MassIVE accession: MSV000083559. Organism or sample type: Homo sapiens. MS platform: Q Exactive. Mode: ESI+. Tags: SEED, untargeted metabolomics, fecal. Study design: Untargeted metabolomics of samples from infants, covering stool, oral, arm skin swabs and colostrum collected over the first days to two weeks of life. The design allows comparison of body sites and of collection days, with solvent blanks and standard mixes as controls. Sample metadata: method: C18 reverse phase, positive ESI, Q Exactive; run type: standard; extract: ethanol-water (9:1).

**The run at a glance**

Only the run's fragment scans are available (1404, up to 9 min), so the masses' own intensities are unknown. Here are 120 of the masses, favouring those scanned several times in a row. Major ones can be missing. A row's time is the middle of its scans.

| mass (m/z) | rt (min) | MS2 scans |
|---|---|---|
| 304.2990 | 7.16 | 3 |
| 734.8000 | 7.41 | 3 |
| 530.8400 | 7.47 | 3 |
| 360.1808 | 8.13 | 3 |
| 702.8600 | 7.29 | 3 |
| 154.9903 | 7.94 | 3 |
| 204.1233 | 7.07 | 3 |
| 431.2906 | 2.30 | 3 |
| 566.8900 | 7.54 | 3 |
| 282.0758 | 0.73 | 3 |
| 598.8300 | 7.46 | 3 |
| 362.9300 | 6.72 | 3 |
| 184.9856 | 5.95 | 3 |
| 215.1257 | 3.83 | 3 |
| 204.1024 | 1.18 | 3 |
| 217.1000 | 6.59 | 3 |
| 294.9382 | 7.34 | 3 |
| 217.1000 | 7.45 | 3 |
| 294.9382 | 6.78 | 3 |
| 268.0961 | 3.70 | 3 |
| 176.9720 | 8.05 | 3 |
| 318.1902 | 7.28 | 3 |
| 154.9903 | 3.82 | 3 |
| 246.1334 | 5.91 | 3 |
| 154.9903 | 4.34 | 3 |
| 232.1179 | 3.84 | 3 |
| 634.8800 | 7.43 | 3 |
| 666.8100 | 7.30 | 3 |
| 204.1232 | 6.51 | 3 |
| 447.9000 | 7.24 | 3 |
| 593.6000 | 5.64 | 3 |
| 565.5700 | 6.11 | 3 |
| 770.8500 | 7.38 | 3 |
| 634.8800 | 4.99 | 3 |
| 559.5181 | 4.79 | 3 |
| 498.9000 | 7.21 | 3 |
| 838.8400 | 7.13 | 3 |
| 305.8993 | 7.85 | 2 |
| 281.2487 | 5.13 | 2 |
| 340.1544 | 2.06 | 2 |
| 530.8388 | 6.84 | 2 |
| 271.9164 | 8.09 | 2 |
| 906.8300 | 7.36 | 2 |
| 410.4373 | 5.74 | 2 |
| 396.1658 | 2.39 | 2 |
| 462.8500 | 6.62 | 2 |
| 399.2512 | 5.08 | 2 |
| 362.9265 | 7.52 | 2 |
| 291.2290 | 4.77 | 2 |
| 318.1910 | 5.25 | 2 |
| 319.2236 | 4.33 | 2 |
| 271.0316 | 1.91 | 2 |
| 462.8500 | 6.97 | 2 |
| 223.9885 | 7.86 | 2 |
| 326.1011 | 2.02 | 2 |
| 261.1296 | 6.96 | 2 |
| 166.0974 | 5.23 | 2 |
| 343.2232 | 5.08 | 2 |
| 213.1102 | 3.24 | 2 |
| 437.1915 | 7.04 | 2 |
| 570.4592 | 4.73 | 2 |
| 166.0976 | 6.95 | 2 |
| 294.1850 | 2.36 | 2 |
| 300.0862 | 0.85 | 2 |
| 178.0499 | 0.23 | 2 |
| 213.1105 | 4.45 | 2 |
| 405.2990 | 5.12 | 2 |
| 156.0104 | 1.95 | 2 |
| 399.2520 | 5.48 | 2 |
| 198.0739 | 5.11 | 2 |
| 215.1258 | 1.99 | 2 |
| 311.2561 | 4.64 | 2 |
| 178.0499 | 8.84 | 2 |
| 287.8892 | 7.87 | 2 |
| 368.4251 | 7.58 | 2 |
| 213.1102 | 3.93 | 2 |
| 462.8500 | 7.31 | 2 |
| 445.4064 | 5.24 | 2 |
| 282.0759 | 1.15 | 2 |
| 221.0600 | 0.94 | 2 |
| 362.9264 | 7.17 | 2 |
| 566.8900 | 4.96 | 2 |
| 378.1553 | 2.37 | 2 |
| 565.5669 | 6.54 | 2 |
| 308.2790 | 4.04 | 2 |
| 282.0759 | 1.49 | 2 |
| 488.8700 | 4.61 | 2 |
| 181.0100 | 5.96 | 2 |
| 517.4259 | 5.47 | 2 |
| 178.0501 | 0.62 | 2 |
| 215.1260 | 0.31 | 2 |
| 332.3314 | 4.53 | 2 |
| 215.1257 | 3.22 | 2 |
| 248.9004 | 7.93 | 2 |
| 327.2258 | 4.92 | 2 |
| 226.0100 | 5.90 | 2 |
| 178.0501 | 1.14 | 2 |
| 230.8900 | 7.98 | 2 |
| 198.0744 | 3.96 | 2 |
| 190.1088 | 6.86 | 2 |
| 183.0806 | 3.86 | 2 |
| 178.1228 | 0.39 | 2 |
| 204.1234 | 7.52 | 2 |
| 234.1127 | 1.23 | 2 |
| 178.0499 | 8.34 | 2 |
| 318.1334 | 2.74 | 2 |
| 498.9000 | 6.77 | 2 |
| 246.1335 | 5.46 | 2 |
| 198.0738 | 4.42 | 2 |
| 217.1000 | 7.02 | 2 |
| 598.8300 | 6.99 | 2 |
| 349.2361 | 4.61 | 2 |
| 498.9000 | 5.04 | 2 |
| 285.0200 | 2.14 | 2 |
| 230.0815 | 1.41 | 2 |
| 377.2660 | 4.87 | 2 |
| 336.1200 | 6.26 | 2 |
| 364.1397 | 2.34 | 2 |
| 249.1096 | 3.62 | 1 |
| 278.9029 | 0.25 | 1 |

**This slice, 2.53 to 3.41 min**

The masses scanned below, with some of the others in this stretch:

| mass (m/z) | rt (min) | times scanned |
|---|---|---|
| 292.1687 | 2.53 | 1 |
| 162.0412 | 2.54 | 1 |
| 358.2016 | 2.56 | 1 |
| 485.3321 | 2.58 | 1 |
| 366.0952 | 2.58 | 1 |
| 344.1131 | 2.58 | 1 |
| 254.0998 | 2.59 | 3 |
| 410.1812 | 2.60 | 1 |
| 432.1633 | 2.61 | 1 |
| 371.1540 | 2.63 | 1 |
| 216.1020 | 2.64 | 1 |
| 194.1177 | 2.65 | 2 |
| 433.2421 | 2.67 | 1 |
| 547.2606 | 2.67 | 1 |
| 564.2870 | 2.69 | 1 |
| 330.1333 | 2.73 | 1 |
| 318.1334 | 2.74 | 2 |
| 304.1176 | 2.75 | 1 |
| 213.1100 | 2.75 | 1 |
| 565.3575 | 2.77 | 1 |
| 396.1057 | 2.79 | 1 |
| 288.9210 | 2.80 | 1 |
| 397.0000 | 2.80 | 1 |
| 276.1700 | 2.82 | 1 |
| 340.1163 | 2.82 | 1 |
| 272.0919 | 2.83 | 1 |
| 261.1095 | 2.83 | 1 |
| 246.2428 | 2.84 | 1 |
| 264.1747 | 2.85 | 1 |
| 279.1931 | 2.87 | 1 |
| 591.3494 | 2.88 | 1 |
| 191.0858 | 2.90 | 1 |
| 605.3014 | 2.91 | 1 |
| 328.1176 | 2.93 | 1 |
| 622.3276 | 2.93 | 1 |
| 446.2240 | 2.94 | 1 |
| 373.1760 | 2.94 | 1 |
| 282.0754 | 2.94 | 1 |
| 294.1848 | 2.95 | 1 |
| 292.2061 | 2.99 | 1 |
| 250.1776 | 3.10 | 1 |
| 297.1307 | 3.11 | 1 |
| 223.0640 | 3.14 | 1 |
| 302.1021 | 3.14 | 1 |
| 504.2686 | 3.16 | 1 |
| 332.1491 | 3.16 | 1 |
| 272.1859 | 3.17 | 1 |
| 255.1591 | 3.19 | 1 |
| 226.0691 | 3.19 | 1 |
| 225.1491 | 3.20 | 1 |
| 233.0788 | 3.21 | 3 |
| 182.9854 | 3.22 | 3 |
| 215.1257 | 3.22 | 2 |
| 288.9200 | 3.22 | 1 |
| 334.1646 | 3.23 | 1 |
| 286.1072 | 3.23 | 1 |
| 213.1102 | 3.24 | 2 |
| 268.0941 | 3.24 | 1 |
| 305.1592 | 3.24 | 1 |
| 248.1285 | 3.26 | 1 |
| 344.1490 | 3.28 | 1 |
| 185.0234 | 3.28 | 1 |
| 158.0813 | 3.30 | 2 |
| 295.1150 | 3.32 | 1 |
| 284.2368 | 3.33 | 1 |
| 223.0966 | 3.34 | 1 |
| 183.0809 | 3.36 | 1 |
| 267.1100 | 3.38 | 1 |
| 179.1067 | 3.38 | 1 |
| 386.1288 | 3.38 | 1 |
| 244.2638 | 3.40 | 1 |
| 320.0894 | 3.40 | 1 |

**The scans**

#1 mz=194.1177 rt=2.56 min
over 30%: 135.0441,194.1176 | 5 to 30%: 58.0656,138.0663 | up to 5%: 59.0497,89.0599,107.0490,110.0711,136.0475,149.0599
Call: [M]+ of C11H16NO2; a weak lead is (4-carboxyphenyl)methyl-trimethylazanium, C[N+](C)(C)Cc1ccc(C(=O)O)cc1 or something close to it. (p = 0.52).
Assigned peaks: 58.0656: C3H8N+; 59.0497: C3H7O+; 135.0441: C8H7O2+ (loss of C3H9N); 194.1176: C11H16NO2+ precursor
Chance of each structure for C11H16NO2 [M]+: (4-carboxyphenyl)methyl-trimethylazanium, C[N+](C)(C)Cc1ccc(C(=O)O)cc1: 38%; (3-carboxyphenyl)methyl-trimethylazanium, C[N+](C)(C)Cc1cccc(C(=O)O)c1: 6%; other: 56%

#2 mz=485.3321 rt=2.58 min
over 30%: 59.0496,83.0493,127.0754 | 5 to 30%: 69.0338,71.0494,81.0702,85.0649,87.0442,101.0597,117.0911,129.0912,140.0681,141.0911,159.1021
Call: Fragments with one fitting formula: 159.1021 C8H15O3+, 87.0442 C4H7O2+, 81.0702 C6H9+, 71.0494 C4H7O+, 69.0338 C4H5O+, 59.0496 C3H7O+. Ranked ion formulas (unconfirmed): C23H49O10+ 0.40. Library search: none.

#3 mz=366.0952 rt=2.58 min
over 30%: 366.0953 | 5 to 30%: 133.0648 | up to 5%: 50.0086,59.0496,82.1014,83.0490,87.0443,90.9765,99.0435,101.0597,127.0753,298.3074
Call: Ion formula probably C18H17NNaO6+. This ion alone may not settle the call. (p = 0.68).
Assigned peaks: 59.0496: C3H7O+; 83.0490: C5H7O+; 87.0443: C4H7O2+; 99.0435: C5H7O2+; 101.0597: C5H9O2+; 127.0753: C7H11O2+; 133.0648: C9H9O+; 366.0953: C18H17NNaO6+ precursor

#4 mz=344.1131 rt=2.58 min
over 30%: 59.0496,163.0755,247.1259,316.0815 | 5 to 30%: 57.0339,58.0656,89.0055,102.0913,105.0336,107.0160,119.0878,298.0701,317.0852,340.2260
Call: Ion formula probably C18H18NO6+. This scan alone may not settle the call. (p = 0.74).
Assigned peaks: 57.0339: C3H5O+; 58.0656: C3H8N+; 59.0496: C3H7O+; 105.0336: C7H5O+; 163.0755: C10H11O2+; 298.0701: C16H12NO5+ (loss of C2H6O); 316.0815: C16H14NO6+ (loss of C2H4)

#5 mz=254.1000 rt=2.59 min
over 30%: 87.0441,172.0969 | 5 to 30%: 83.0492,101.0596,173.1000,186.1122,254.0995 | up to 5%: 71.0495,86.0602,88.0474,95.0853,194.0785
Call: Tentatively 2-[acetyl(2-acetyloxyethyl)amino]ethyl acetate, CC(=O)OCCN(CCOC(C)=O)C(C)=O (C10H17NO5, [M+Na]+). (p = 0.64).
Assigned peaks: 83.0492: C5H7O+; 87.0441: C4H7O2+; 101.0596: C5H9O2+; 172.0969: C8H14NO3+ (loss of C2H3NaO2); 186.1122: C9H16NO3+ (loss of CHNaO2); 254.0995: C10H17NNaO5+ precursor
Chance of each structure for C10H17NO5 [M+Na]+: 2-[acetyl(2-acetyloxyethyl)amino]ethyl acetate, CC(=O)OCCN(CCOC(C)=O)C(C)=O: 64%; other: 36%

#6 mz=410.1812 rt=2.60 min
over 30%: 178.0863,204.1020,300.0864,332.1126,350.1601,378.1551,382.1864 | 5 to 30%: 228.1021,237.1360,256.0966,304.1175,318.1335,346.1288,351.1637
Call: C20H28NO8+; most likely C20H27NO8 as [M+H]+. No structure assigned. (p = 0.85).
Assigned peaks: 178.0863: C10H12NO2+; 204.1020: C12H14NO2+; 228.1021: C14H14NO2+; 237.1360: C13H19NO3+•; 304.1175: C16H18NO5+; 318.1335: C17H20NO5+ (loss of C3H8O3); 332.1126: C17H18NO6+; 346.1288: C18H20NO6+; 350.1601: C18H24NO6+ (loss of C2H4O2); 378.1551: C19H24NO7+ (loss of CH4O); 382.1864: C19H28NO7+ (loss of CO)

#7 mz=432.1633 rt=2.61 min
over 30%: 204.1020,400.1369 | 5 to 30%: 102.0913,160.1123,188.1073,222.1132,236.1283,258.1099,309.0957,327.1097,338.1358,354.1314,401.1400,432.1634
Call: Elutes with scan 6, and the two masses fit one molecule, C20H27NO8, as [M+H]+ there and [M+Na]+ here. So this ion is probably C20H27NNaO8+.
Assigned peaks: 102.0913: C5H12NO+; 160.1123: C11H14N+; 188.1073: C12H14NO+; 204.1020: C12H14NO2+; 222.1132: C12H16NO3+; 236.1283: C13H18NO3+; 258.1099: C13H17NNaO3+; 338.1358: C18H21NNaO4+ (loss of C2H6O4); 354.1314: C18H21NNaO5+ (loss of C2H6O3); 400.1369: C19H23NNaO7+ (loss of CH4O); 432.1634: C20H27NNaO8+ precursor

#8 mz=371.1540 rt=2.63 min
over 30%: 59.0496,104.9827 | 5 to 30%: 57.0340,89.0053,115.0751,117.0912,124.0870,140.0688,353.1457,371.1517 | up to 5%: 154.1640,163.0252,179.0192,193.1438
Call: Fragments with one fitting formula: 59.0496 C3H7O+, 57.0340 C3H5O+. Ranked ion formulas (unconfirmed): C15H23N4O7+ 0.10. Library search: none.

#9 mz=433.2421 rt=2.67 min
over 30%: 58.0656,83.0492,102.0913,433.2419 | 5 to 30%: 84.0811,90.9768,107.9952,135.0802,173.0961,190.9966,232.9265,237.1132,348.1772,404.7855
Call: Fragments with one fitting formula: 84.0811 C5H10N+, 58.0656 C3H8N+. Commonly read as 84.0811 (lysine or pipecolate immonium), though other structures fit. No confident formula. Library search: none.

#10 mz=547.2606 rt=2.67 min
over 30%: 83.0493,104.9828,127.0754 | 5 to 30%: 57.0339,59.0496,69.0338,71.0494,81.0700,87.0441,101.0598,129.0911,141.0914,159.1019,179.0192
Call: Fragments with one fitting formula: 159.1019 C8H15O3+, 141.0914 C8H13O2+, 87.0441 C4H7O2+, 81.0700 C6H9+, 71.0494 C4H7O+, 69.0338 C4H5O+, 59.0496 C3H7O+, 57.0339 C3H5O+. Ranked ion formulas (unconfirmed): C22H43O15+ 0.21. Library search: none.

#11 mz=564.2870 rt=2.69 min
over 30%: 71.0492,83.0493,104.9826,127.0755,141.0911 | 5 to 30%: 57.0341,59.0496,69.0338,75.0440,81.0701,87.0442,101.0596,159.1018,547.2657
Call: Fragments with one fitting formula: 87.0442 C4H7O2+, 81.0701 C6H9+, 75.0440 C3H7O2+, 69.0338 C4H5O+, 59.0496 C3H7O+, 57.0341 C3H5O+. Ranked ion formulas (unconfirmed): C22H46NO15+ 0.25. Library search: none.

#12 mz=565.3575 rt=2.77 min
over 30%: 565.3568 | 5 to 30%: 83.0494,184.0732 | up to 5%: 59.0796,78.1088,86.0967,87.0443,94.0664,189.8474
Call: Fragments with one fitting formula: 87.0443 C4H7O2+, 86.0967 C5H12N+, 83.0494 C5H7O+. No confident formula. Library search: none.

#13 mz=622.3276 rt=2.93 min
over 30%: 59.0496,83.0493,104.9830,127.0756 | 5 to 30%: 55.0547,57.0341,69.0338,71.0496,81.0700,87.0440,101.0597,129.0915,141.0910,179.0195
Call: Fragments with one fitting formula: 129.0915 C7H13O2+, 87.0440 C4H7O2+, 81.0700 C6H9+, 71.0496 C4H7O+, 69.0338 C4H5O+, 59.0496 C3H7O+, 57.0341 C3H5O+, 55.0547 C4H7+. Ranked ion formulas (unconfirmed): C25H52NO16+ 0.23. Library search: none.

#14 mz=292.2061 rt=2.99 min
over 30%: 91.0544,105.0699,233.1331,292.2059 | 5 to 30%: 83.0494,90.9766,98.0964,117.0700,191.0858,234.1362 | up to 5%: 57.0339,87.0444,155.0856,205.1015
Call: C21H26N+; most likely C21H25N as [M+H]+. No structure assigned. (p = 0.85). Class: Dibenzocycloheptenes.
Assigned peaks: 91.0544: C7H7+; 98.0964: C6H12N+; 105.0699: C8H9+; 117.0700: C9H9+; 155.0856: C12H11+; 191.0858: C15H11+; 205.1015: C16H13+ (loss of C5H13N); 233.1331: C18H17+ (loss of C3H9N); 292.2059: C21H26N+ precursor
Chance of each structure: CC(C)NCCC=C1c2ccccc2CCc2ccccc21 as [M+H]+: 33%; CCN(C)CCC=C1c2ccccc2CCc2ccccc21 as [M+H]+: 25%; C[N+](C)(C)CCC=C1c2ccccc2CCc2ccccc21 as [M]+: 4%; other: 38%

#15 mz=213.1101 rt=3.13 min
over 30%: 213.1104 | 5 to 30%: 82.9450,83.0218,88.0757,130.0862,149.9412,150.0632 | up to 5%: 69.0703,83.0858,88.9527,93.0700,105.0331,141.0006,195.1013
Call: Fragments with one fitting formula: 88.0757 C4H10NO+, 83.0858 C6H11+, 69.0703 C5H9+. No confident formula. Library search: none.

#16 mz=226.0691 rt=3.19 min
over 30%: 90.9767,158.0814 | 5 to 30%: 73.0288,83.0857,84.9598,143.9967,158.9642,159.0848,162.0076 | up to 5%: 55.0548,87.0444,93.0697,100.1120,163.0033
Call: Ion formula probably C8H13NNaO5+. This ion alone may not settle the call.

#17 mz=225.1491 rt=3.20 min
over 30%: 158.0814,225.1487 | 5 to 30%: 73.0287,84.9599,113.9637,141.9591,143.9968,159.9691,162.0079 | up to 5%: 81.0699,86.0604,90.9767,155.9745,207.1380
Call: Ion formula probably C13H21O3+. This scan alone may not settle the call. Much of the strong signal is not assigned to this ion.

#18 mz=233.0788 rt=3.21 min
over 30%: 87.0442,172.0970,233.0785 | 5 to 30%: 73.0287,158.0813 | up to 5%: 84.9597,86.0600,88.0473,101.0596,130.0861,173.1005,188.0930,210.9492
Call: C11H14NaO4+; most likely C11H14O4 as [M+Na]+. No structure assigned. This scan alone may not settle the call. (p = 0.71).
Assigned peaks: 73.0287: C3H5O2+; 87.0442: C4H7O2+; 233.0785: C11H14NaO4+ precursor

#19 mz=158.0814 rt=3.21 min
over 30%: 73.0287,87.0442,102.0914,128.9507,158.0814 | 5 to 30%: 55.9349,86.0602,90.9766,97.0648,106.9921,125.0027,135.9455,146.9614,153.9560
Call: Ion formula probably C7H12NO3+. (p = 0.81).
Assigned peaks: 73.0287: C3H5O2+ (loss of C4H7NO); 86.0602: C4H8NO+ (loss of C3H4O2); 87.0442: C4H7O2+ (loss of C3H5NO); 97.0648: C6H9O+ (loss of CH3NO2); 102.0914: C5H12NO+ (loss of C2O2); 158.0814: C7H12NO3+ precursor

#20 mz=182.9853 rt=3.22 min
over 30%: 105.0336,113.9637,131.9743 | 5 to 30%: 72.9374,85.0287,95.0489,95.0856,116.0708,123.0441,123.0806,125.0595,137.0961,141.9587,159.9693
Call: Likely inorganic or metal-containing ion. (p = 0.80)

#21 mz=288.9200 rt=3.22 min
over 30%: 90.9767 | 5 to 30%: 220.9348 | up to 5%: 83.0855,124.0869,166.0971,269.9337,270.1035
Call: Likely inorganic or metal-containing ion. This scan alone may not settle the call. (p = 0.70)

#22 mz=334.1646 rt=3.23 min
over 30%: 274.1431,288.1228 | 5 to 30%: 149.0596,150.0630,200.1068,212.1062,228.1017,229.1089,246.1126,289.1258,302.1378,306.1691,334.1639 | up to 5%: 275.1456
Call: C18H24NO5+; most likely C18H23NO5 as [M+H]+. No structure assigned. (p = 0.88).
Assigned peaks: 149.0596: C9H9O2+; 200.1068: C13H14NO+; 212.1062: C14H14NO+; 228.1017: C14H14NO2+; 246.1126: C14H16NO3+ (loss of C4H8O2); 274.1431: C16H20NO3+ (loss of C2H4O2); 288.1228: C16H18NO4+ (loss of C2H6O); 302.1378: C17H20NO4+ (loss of CH4O); 306.1691: C17H24NO4+ (loss of CO); 334.1639: C18H24NO5+ precursor

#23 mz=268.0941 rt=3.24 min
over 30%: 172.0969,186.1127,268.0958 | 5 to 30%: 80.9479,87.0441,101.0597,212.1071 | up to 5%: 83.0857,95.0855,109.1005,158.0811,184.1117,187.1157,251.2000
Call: Ion formula probably C14H15NNaO3+. This ion alone may not settle the call.

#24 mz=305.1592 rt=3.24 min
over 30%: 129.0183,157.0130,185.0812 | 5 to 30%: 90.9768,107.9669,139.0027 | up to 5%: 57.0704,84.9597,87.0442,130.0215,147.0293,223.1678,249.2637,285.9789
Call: [M+H]+ of C14H24O7; a weak lead is 5-butoxy-3-butoxycarbonyl-3-hydroxy-5-oxopentanoic acid, CCCCOC(=O)CC(O)(CC(=O)O)C(=O)OCCCC or something close to it. (p = 0.52).
Assigned peaks: 87.0442: C4H7O2+; 129.0183: C5H5O4+; 147.0293: C5H7O5+; 157.0130: C6H5O5+; 185.0812: C9H13O4+
Chance of each structure for C14H24O7 [M+H]+: 5-butoxy-3-butoxycarbonyl-3-hydroxy-5-oxopentanoic acid, CCCCOC(=O)CC(O)(CC(=O)O)C(=O)OCCCC: 36%; 1,3-Dibutyl citrate, CCCCOC(=O)CC(O)(CC(=O)OCCCC)C(=O)O: 22%; CCCCOC(=O)CC(O)(CC(=O)OCC)C(=O)OCC: 3%; other: 39%

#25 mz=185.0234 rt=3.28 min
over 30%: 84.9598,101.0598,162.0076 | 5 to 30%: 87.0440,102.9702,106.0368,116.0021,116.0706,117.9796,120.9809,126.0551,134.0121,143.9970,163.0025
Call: Probably not a sample metabolite as such: calcium adduct ion, CaC5H9N2O3+. (p = 0.93)

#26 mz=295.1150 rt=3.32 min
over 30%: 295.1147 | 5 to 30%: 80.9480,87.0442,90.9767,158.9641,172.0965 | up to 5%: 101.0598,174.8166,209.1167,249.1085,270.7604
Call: Ion formula probably C13H20NaO6+. This ion alone may not settle the call.

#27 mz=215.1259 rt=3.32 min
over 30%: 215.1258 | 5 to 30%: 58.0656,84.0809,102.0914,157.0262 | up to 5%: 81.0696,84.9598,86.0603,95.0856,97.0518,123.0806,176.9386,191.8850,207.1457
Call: Fragments with one fitting formula: 84.0809 C5H10N+, 81.0696 C6H9+, 58.0656 C3H8N+. Commonly read as 84.0809 (lysine or pipecolate immonium), though other structures fit. No confident formula. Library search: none.

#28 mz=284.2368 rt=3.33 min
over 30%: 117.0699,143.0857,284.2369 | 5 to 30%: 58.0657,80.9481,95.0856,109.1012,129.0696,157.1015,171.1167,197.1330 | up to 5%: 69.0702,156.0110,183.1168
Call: C20H30N+; most likely C20H29N as [M+H]+. No structure assigned. (p = 0.89).
Assigned peaks: 58.0657: C3H8N+; 69.0702: C5H9+; 95.0856: C7H11+; 109.1012: C8H13+; 117.0699: C9H9+; 129.0696: C10H9+; 143.0857: C11H11+; 157.1015: C12H13+; 171.1167: C13H15+; 183.1168: C14H15+; 197.1330: C15H17+ (loss of C5H13N); 284.2369: C20H30N+ precursor
Chance of each structure for C20H29N [M+H]+: CN(C)CCC=C1c2ccccc2CCC2CCCCC12: 28%; other: 72%

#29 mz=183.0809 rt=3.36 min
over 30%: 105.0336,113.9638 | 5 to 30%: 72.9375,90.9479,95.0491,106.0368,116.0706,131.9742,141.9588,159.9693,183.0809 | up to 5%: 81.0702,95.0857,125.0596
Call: C13H10O, seen as [M+H]+; assigned to Benzophenone, O=C(c1ccccc1)c1ccccc1. Much of the strong signal is not assigned to this ion.

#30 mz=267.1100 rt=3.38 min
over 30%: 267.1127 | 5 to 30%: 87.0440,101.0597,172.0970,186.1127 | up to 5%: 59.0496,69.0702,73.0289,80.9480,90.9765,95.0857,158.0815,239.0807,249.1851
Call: Fragments with one fitting formula: 158.0815 C7H12NO3+, 95.0857 C7H11+, 87.0440 C4H7O2+, 73.0289 C3H5O2+, 69.0702 C5H9+, 59.0496 C3H7O+. No confident formula. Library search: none.

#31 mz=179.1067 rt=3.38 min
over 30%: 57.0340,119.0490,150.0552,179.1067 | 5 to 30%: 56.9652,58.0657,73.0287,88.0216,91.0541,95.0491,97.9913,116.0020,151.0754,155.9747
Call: C11H15O2+; most likely C11H14O2 as [M+H]+. No structure assigned. (p = 0.87).
Assigned peaks: 57.0340: C3H5O+; 73.0287: C3H5O2+; 91.0541: C7H7+ (loss of C4H8O2); 95.0491: C6H7O+ (loss of C5H8O); 119.0490: C8H7O+ (loss of C3H8O); 151.0754: C9H11O2+ (loss of C2H4); 179.1067: C11H15O2+ precursor
Chance of each structure for C11H14O2 [M+H]+: 1-(4-ethoxyphenyl)propan-1-one, CCOc1ccc(C(=O)CC)cc1: 18%; other: 82%

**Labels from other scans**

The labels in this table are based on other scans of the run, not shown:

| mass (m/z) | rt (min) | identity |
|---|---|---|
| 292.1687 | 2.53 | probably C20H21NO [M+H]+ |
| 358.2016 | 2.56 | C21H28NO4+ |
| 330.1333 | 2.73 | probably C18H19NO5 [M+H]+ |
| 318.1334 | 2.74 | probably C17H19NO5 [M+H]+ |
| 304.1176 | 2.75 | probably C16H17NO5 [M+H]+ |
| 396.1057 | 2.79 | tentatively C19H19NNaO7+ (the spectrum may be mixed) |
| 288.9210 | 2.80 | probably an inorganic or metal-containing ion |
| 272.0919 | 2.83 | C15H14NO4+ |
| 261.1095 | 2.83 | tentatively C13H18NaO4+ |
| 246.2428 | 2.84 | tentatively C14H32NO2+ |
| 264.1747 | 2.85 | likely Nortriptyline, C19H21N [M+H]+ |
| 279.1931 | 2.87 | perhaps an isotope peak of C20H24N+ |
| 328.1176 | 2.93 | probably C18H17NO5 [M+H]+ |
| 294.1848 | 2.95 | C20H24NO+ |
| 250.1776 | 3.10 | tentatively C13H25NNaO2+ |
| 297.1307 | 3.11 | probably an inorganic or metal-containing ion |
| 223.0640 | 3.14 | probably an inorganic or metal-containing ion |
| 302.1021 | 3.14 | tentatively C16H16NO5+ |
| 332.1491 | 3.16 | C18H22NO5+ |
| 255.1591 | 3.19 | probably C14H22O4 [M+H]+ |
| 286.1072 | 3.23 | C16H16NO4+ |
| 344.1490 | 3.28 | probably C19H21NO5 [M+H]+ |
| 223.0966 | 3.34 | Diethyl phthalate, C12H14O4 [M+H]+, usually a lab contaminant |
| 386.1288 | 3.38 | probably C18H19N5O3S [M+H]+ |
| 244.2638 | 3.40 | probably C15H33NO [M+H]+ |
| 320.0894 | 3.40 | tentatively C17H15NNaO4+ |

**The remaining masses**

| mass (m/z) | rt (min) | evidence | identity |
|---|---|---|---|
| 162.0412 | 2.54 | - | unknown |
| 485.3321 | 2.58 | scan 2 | unknown |
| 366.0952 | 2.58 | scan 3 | tentatively C18H17NNaO6+ |
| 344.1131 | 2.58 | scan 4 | tentatively C18H18NO6+ |
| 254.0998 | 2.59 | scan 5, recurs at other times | tentatively 2-[acetyl(2-acetyloxyethyl)amino]ethyl acetate, C10H17NO5 [M+Na]+, usually a lab contaminant (perhaps background, or a peak's tail) |
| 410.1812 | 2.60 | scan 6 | probably C20H27NO8 [M+H]+ |
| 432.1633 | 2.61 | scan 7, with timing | probably [M+Na]+ of the molecule that gives 410.1812 (C20H27NO8) |
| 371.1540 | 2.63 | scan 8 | unknown |
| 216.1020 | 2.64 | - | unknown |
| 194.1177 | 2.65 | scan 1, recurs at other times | tentatively (4-carboxyphenyl)methyl-trimethylazanium or an isomer, C11H16NO2 [M]+, usually a lab contaminant (perhaps background, or a peak's tail) |
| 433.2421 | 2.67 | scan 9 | unknown |
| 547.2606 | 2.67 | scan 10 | unknown |
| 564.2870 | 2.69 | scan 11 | unknown |
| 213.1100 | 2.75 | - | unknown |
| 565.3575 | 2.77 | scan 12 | unknown |
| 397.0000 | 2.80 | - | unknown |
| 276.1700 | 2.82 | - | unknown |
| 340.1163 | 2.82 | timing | probably [M+Na]+ of the molecule that gives 318.1334 (C17H19NO5) |
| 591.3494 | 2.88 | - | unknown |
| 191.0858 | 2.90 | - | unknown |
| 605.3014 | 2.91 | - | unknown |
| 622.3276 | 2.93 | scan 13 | unknown |
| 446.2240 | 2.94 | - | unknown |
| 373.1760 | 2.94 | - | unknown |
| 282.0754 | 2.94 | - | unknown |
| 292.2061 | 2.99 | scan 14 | probably C21H25N [M+H]+ |
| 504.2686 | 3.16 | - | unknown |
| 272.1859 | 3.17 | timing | probably [M+NH4]+ of the molecule that gives 255.1591 (C14H22O4) |
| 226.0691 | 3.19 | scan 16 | tentatively C8H13NNaO5+ |
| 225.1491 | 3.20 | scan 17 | tentatively C13H21O3+ (the spectrum may be mixed) |
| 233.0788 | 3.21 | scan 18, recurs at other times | probably C11H14O4 [M+Na]+ (perhaps background, or a peak's tail) |
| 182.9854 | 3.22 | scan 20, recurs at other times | probably an inorganic or metal-containing ion (perhaps background, or a peak's tail) |
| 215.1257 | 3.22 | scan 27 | unknown |
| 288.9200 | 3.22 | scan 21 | probably an inorganic or metal-containing ion |
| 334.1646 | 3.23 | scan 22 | probably C18H23NO5 [M+H]+ |
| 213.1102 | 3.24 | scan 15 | unknown |
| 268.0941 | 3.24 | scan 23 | tentatively C14H15NNaO3+ |
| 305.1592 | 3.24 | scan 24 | tentatively 5-butoxy-3-butoxycarbonyl-3-hydroxy-5-oxopentanoic acid or an isomer, C14H24O7 [M+H]+ |
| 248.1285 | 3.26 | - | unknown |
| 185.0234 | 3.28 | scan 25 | probably a calcium adduct ion |
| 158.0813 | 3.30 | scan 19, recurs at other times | tentatively C7H12NO3+ (perhaps background, or a peak's tail) |
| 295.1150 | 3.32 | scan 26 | tentatively C13H20NaO6+ |
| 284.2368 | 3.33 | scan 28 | probably C20H29N [M+H]+ |
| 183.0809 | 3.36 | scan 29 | likely Benzophenone, C13H10O [M+H]+ (the spectrum may be mixed), usually a lab contaminant |
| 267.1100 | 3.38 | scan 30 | unknown |
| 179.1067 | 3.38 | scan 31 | probably C11H14O2 [M+H]+ |

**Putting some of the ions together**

- At 2.60 min, 2 masses probably come from one molecule, C20H27NO8: 410.1812 [M+H]+ and 432.1633 [M+Na]+.
- At 2.74 min, 2 masses probably come from one molecule, C17H19NO5: 318.1334 [M+H]+ and 340.1163 [M+Na]+.
- At 3.19 min, 2 masses probably come from one molecule, C14H22O4: 255.1591 [M+H]+ and 272.1859 [M+NH4]+.